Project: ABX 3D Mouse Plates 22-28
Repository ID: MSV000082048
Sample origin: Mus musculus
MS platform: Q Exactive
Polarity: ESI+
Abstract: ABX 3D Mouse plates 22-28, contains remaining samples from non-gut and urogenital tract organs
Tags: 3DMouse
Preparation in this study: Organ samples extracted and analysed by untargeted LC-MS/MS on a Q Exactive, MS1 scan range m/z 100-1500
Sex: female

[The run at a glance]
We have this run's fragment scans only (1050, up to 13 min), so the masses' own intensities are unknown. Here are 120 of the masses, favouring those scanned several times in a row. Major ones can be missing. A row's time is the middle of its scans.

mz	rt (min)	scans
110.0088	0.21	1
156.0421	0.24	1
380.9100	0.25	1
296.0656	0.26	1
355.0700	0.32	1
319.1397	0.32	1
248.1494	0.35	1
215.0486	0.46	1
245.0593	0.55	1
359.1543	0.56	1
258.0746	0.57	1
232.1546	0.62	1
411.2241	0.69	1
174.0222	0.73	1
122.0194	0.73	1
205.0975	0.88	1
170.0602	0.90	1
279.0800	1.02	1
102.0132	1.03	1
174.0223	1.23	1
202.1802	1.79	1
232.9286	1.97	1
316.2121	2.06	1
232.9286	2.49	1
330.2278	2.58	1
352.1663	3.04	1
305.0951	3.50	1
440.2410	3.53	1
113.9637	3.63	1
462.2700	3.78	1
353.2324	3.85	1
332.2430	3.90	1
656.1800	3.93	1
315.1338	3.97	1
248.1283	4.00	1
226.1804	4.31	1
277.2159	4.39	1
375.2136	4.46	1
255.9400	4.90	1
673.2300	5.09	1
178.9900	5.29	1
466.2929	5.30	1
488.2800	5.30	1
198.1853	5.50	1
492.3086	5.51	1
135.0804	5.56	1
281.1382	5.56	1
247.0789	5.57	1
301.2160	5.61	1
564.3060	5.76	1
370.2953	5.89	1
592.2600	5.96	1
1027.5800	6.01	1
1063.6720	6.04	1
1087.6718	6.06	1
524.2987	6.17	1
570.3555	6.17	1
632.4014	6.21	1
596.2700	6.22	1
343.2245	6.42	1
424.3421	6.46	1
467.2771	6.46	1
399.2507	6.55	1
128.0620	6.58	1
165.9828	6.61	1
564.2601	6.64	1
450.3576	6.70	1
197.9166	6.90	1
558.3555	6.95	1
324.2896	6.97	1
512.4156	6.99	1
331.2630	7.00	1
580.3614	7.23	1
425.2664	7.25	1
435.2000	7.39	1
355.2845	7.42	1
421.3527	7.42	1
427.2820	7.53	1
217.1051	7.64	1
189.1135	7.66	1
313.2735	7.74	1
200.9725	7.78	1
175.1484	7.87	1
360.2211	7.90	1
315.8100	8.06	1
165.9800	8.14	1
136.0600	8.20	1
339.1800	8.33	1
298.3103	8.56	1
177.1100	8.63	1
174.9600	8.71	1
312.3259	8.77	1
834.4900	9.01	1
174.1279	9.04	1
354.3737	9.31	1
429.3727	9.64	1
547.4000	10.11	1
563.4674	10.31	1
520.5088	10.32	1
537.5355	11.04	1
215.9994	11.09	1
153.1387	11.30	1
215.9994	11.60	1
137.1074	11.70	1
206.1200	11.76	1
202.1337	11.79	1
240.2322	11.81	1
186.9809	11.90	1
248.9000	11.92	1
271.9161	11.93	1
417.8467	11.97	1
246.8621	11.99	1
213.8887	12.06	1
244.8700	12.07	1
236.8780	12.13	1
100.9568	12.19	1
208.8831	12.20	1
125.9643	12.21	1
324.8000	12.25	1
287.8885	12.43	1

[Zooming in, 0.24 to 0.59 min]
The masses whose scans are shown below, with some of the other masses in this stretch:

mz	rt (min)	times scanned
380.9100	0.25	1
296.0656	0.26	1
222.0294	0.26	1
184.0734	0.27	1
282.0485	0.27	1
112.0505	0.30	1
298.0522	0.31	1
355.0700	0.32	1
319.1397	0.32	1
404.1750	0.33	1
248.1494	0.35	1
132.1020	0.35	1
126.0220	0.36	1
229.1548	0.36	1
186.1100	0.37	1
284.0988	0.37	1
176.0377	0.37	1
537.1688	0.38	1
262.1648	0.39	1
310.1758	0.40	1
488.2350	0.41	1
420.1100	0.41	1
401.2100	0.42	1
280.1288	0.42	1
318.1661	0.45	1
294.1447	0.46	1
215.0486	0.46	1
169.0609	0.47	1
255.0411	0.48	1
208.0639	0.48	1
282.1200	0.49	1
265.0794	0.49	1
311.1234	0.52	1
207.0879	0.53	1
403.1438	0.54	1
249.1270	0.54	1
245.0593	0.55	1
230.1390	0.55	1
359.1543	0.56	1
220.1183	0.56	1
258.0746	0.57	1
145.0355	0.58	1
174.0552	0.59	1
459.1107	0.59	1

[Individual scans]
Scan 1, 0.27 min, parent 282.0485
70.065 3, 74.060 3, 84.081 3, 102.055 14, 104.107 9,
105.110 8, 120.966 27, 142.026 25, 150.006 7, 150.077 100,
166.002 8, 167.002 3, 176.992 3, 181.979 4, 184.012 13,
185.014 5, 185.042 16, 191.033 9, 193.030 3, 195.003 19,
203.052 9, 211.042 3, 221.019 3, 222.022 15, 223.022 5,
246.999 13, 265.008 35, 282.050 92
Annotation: Small ions: 150.077 C6H8N5+, 102.055 C4H8NO2+.

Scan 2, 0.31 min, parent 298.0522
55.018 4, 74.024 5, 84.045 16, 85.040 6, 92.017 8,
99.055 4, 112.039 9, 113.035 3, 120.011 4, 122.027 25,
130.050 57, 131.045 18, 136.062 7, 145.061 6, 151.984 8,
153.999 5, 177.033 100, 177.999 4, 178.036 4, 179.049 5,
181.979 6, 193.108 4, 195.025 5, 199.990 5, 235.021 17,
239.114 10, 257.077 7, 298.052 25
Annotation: [M+H]+ of C8H15N3O5S2; probably Cystinylglycine, NC(CSSCC(N)C(=O)NCC(=O)O)C(=O)O or a near isomer. (p = 0.81). Class: Carboxylic acids and derivatives.
Peaks:
  74.024: C2H4NO2+
  84.045: C4H6NO+
  85.040: C3H5N2O+
  92.017: C2H6NOS+
  112.039: C5H6NO2+
  122.027: C3H8NO2S+
  130.050: C5H8NO3+
  131.045: C4H7N2O3+
  145.061: C5H9N2O3+
  151.984: C3H6NO2S2+
  153.999: C3H8NO2S2+
  177.033: C5H9N2O3S+
  179.049: C5H11N2O3S+
  195.025: C5H11N2O2S2+
  235.021: C7H11N2O3S2+
  298.052: C8H16N3O5S2+ (precursor)

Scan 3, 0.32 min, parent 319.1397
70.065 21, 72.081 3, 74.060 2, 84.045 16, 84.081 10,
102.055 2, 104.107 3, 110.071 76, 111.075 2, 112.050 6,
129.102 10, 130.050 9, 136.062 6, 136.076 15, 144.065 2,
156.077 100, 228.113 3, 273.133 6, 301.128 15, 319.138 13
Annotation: [M+H]+ of C15H18N4O4; probably YH dipeptide, NC(Cc1ccc(O)cc1)C(=O)NC(Cc1cnc[nH]1)C(=O)O or a near isomer. (p = 0.70). Class: Carboxylic acids and derivatives.
Peaks:
  70.065: C4H8N+
  84.045: C4H6NO+
  84.081: C5H10N+
  110.071: C5H8N3+
  112.050: C4H6N3O+
  129.102: C6H13N2O+
  130.050: C5H8NO3+
  136.076: C8H10NO+
  156.077: C6H10N3O2+
  319.138: C15H19N4O4+ (precursor)

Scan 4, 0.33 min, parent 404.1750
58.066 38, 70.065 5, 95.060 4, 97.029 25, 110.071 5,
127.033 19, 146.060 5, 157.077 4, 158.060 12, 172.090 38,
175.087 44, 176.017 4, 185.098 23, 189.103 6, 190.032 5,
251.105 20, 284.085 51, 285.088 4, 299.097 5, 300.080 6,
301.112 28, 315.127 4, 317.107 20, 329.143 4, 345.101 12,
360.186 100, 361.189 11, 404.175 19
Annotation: Losses from the precursor: CO2 to 360.186, C3H9N to 345.101. Small ions: 97.029 C5H5O2+.

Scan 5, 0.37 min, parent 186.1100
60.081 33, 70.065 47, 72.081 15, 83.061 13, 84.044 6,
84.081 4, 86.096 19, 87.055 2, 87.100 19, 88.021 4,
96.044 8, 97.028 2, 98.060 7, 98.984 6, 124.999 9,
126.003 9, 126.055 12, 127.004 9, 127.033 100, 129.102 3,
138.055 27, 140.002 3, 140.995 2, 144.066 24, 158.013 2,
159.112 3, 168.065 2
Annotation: Small ions: 126.055 C6H8NO2+, 86.096 C5H12N+, 72.081 C4H10N+, 60.081 C3H10N+.

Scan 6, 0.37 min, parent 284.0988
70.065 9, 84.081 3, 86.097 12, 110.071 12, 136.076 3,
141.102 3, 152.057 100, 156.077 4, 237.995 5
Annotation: [M+H]+ of C10H13N5O5; best candidate, uncertain: Guanosine, Nc1nc2c(ncn2C2OC(CO)C(O)C2O)c(=O)[nH]1. (p = 0.66). Class: Purine nucleosides.
Chance of each structure for C10H13N5O5 [M+H]+:
  Guanosine, Nc1nc2c(ncn2C2OC(CO)C(O)C2O)c(=O)[nH]1, p=0.66
  something else, p=0.34
Peaks:
  70.065: C4H8N+
  110.071: C5H8N3+
  152.057: C5H6N5O+

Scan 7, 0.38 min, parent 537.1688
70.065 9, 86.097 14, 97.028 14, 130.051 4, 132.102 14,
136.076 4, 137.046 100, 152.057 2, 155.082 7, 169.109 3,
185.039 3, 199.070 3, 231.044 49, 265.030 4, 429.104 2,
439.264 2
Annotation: Likely Inosine, O=c1nc[nH]c2c1ncn2C1OC(CO)C(O)C1O (C10H12N4O5, [2M+H]+). This ion alone may not settle the call. (p = 0.79).
Peaks:
  70.065: C4H8N+
  86.097: C5H12N+
  97.028: C5H5O2+
  130.051: C5H8NO3+
  132.102: C6H14NO2+
  137.046: C5H5N4O+ (piece *n1cnc2c(=O)nc[nH]c21)
  155.082: C7H11N2O2+
  265.030: C7H9N2O9+

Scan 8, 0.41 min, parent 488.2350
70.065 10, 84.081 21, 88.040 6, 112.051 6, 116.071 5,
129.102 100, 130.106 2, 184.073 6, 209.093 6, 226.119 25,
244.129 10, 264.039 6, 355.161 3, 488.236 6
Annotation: Tentatively Ac-SDKP, CC(=O)NC(CO)C(=O)NC(CC(=O)O)C(=O)NC(CCCCN)C(=O)N1CCCC1C(=O)O or a related isomer (C20H33N5O9, [M+H]+). (p = 0.53).
Chance of each structure for C20H33N5O9 [M+H]+:
  Ac-SDKP, CC(=O)NC(CO)C(=O)NC(CC(=O)O)C(=O)NC(CCCCN)C(=O)N1CCCC1C(=O)O, p=0.41
  NCCCCC(NC(=O)C(N)CC(=O)O)C(=O)NC(CCC(=O)O)C(=O)N1CCCC1C(=O)O (in silico), p=0.09
  something else, p=0.50
Peaks:
  70.065: C4H8N+
  84.081: C5H10N+
  88.040: C3H6NO2+
  112.051: C4H6N3O+
  116.071: C5H10NO2+
  129.102: C6H13N2O+
  209.093: C10H13N2O3+
  226.119: C10H16N3O3+
  244.129: C10H18N3O4+
  488.236: C20H34N5O9+ (precursor)

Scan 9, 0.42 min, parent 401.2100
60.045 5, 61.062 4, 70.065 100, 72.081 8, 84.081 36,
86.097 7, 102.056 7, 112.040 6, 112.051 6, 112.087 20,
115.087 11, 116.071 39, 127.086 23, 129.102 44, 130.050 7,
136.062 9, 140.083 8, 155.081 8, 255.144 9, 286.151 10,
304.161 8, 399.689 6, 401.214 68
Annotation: Small ions: 155.081 C7H11N2O2+, 130.050 C5H8NO3+, 129.102 C6H13N2O+, 127.086 C6H11N2O+, 116.071 C5H10NO2+, 115.087 C5H11N2O+, 112.087 C5H10N3+, 112.051 C4H6N3O+, 112.040 C5H6NO2+, 102.056 C4H8NO2+, 86.097 C5H12N+, 84.081 C5H10N+, 72.081 C4H10N+, 70.065 C4H8N+. Tentative formulas, best first: C19H33N2O5S+, score 0.09.

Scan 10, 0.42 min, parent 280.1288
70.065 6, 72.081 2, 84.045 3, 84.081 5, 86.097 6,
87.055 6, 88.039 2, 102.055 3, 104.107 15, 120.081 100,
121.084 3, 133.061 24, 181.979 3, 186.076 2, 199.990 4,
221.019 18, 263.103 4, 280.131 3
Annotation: [M+H]+ of C13H17N3O4; probably Phe-Gly-Gly, NC(Cc1ccccc1)C(=O)NCC(=O)NCC(=O)O or a near isomer. (p = 0.75).
Peaks:
  70.065: C4H8N+
  84.081: C5H10N+
  86.097: C5H12N+
  87.055: C3H7N2O+
  104.107: C5H14NO+
  120.081: C8H10N+
  133.061: C4H9N2O3+
  280.131: C13H18N3O4+ (precursor)

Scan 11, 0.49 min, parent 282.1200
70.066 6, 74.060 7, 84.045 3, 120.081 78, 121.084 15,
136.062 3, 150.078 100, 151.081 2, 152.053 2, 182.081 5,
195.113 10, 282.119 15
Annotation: Ion formula C11H16N5O4+; adduct and structure open. (p = 1.00). Class: Purine nucleosides.
Peaks:
  70.066: C4H8N+
  74.060: C3H8NO+
  120.081: C8H10N+
  150.078: C6H8N5+
  182.081: C9H12NO3+
  195.113: C10H15N2O2+
  282.119: C11H16N5O4+ (precursor)

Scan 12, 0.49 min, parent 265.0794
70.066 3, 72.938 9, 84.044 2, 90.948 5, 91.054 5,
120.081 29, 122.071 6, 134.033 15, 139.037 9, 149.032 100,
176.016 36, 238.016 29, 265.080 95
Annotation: Likely Thymidine, Cc1cn(C2CC(O)C(CO)O2)c(=O)[nH]c1=O (C10H14N2O5, [M+Na]+). (p = 0.75). Class: Pyrimidine nucleosides.
Chance of each structure for C10H14N2O5 [M+Na]+:
  Thymidine, Cc1cn(C2CC(O)C(CO)O2)c(=O)[nH]c1=O, p=0.75
  something else, p=0.25
Peaks:
  91.054: C7H7+
  120.081: C8H10N+
  139.037: C5H8NaO3+
  149.032: C5H6N2NaO2+
  265.080: C10H14N2NaO5+ (precursor)

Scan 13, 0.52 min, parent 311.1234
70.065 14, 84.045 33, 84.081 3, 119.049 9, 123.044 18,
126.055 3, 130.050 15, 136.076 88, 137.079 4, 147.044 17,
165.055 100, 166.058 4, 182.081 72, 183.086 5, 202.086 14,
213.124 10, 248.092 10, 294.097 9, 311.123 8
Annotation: Level 2: Glutamyltyrosine | C14H18N2O6 | [M+H]+ | NC(CCC(O)=NC(Cc1ccc(O)cc1)C(=O)O)C(=O)O. (Carboxylic acids and derivatives).
Peaks:
  84.045: C4H6NO+
  119.049: C8H7O+
  123.044: C7H7O2+
  130.050: C5H8NO3+
  136.076: C8H10NO+ tyrosine immonium
  147.044: C9H7O2+
  165.055: C9H9O3+ (piece *C(Cc1ccc(O)cc1)C(=O)O)
  182.081: C9H12NO3+
  202.086: C12H12NO2+
  248.092: C13H14NO4+
  294.097: C14H16NO6+
  311.123: C14H19N2O6+ (precursor)

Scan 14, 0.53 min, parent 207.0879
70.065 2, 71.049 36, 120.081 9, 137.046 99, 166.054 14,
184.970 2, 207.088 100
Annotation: Likely formula C9H10N4O2 ([M+H]+, ion C9H11N4O2+). (p = 0.95). Class: Imidazopyrimidines.
Chance of each structure for C9H10N4O2 [M+H]+:
  CC(=O)CCn1cnc2c(=O)[nH]cnc21 (in silico), p=0.10
  CC(=O)CCn1cnc2nc[nH]c(=O)c21 (in silico), p=0.07
  9-[(Z)-4-hydroxybut-2-enyl]-1H-purin-6-one, O=c1[nH]cnc2c1ncn2CC=CCO, p=0.03
  something else, p=0.80
Peaks:
  71.049: C4H7O+
  120.081: C8H10N+
  137.046: C5H5N4O+
  207.088: C9H11N4O2+ (precursor)

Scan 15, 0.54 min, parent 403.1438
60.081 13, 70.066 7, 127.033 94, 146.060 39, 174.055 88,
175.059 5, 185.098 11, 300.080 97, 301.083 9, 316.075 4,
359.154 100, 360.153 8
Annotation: Losses from the precursor: CO2 to 359.154. Tentative formulas, best first: C19H23N4O4S+, score 0.74. Top candidate: [M+H]+ of C19H22N4O4S. If C19H23N4O4S+: fragment formulas: 359.154 C18H23N4O2S+, 316.075 C15H14N3O3S+, 300.080 C15H14N3O2S+, 174.055 C10H8NO2+, 146.060 C9H8NO+, 127.033 C5H7N2S+, 70.066 C4H8N+, 60.081 C3H10N+.

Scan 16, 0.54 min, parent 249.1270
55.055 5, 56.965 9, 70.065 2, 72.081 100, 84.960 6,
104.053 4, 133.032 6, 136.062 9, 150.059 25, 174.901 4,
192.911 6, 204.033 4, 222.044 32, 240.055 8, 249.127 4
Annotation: Likely formula C10H20N2O3S ([M+H]+, ion C10H21N2O3S+). (p = 0.93). Class: Carboxylic acids and derivatives. A better scan would help confirm this.
Peaks:
  55.055: C4H7+
  72.081: C4H10N+
  104.053: C4H10NS+
  133.032: C5H9O2S+
  150.059: C5H12NO2S+
  249.127: C10H21N2O3S+ (precursor)

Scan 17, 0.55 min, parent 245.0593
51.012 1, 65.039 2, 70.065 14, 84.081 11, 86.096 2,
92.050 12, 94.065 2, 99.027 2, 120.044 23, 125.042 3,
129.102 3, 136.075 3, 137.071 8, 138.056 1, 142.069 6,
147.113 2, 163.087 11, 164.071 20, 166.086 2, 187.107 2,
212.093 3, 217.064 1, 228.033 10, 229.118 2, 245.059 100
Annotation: Likely formula C9H12N2O4S ([M+H]+, ion C9H13N2O4S+). (p = 0.96).
Chance of each structure for C9H12N2O4S [M+H]+:
  O=C(Cc1cccnc1)NCCS(=O)(=O)O (in silico), p=0.07
  2-[(4-aminobenzoyl)amino]ethanesulfonic acid, Nc1ccc(C(=O)NCCS(=O)(=O)O)cc1, p=0.04
  Cc1ncccc1C(=O)NCCS(=O)(=O)O (in silico), p=0.03
  something else, p=0.86
Peaks:
  65.039: C5H5+
  70.065: C4H8N+
  84.081: C5H10N+
  92.050: C6H6N+
  94.065: C6H8N+
  99.027: C5H7S+
  120.044: C7H6NO+
  125.042: C7H9S+
  129.102: C6H13N2O+
  136.075: C8H10NO+
  137.071: C7H9N2O+
  142.069: C7H12NS+
  163.087: C9H11N2O+
  164.071: C9H10NO2+
  166.086: C9H12NO2+
  217.064: C8H13N2O3S+
  228.033: C9H10NO4S+
  245.059: C9H13N2O4S+ (precursor)

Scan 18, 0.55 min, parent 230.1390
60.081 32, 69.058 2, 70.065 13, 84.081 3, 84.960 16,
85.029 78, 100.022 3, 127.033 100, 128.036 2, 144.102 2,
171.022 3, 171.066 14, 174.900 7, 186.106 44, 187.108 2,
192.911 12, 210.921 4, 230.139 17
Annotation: CAR 4:1, C11H19NO4, [M+H]+; acylcarnitine by its class-specific fragments.
Peaks:
  60.081: C3H10N+
  70.065: C4H8N+
  85.029: C4H5O2+
  171.066: C8H11O4+
  230.139: C11H20NO4+ (precursor)

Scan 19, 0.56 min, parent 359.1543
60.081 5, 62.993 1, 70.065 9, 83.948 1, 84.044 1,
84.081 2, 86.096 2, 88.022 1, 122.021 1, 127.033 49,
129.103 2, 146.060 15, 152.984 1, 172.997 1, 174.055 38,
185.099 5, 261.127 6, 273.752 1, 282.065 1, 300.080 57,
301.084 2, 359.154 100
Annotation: Losses from the precursor: C3H9N to 300.080. Small ions: 70.065 C4H8N+, 60.081 C3H10N+. Tentative formulas, best first: C18H23N4O2S+, score 0.15.

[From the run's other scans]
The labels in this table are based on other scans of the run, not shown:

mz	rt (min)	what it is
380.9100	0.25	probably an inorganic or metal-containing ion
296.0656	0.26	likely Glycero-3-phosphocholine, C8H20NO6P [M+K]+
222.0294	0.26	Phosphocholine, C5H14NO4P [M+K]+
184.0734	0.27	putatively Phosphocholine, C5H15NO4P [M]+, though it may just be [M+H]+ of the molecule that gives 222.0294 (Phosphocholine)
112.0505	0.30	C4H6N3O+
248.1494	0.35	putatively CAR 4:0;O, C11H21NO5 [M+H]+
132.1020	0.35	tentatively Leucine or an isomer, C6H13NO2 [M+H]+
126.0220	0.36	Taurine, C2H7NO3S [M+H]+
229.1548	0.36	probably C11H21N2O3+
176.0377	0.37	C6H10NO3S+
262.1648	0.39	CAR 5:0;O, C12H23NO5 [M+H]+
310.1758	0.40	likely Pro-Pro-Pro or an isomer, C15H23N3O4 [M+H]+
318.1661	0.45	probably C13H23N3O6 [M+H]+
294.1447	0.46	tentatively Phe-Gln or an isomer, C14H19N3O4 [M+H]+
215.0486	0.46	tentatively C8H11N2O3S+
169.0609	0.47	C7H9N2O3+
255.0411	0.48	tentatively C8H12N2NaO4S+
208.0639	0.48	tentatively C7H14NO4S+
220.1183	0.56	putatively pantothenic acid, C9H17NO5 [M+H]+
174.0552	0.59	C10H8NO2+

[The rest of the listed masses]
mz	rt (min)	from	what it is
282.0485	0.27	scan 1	unknown
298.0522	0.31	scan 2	likely Cystinylglycine or an isomer, C8H15N3O5S2 [M+H]+
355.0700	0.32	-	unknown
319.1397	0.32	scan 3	likely YH dipeptide or an isomer, C15H18N4O4 [M+H]+
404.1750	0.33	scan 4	unknown
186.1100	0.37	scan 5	unknown
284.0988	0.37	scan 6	tentatively Guanosine, C10H13N5O5 [M+H]+
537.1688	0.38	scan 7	likely Inosine, C10H12N4O5 [2M+H]+
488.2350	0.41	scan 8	tentatively Ac-SDKP or an isomer, C20H33N5O9 [M+H]+
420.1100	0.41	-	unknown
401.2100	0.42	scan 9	unknown
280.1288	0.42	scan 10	likely Phe-Gly-Gly or an isomer, C13H17N3O4 [M+H]+
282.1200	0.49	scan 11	C11H16N5O4+
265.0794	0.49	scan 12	likely Thymidine, C10H14N2O5 [M+Na]+
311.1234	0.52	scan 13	putatively Glutamyltyrosine, C14H18N2O6 [M+H]+
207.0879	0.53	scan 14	probably C9H10N4O2 [M+H]+
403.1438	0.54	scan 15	unknown
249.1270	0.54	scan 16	probably C10H20N2O3S [M+H]+
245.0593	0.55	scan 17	probably C9H12N2O4S [M+H]+
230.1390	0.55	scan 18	CAR 4:1, C11H19NO4 [M+H]+
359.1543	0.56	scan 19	unknown
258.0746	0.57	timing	probably [M+K]+ of the molecule that gives 220.1183 (putatively pantothenic acid)
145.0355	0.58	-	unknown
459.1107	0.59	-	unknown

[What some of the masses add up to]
- At 0.56 min, 2 masses probably come from one molecule, putatively pantothenic acid (C9H17NO5): 220.1183 [M+H]+ and 258.0746 [M+K]+.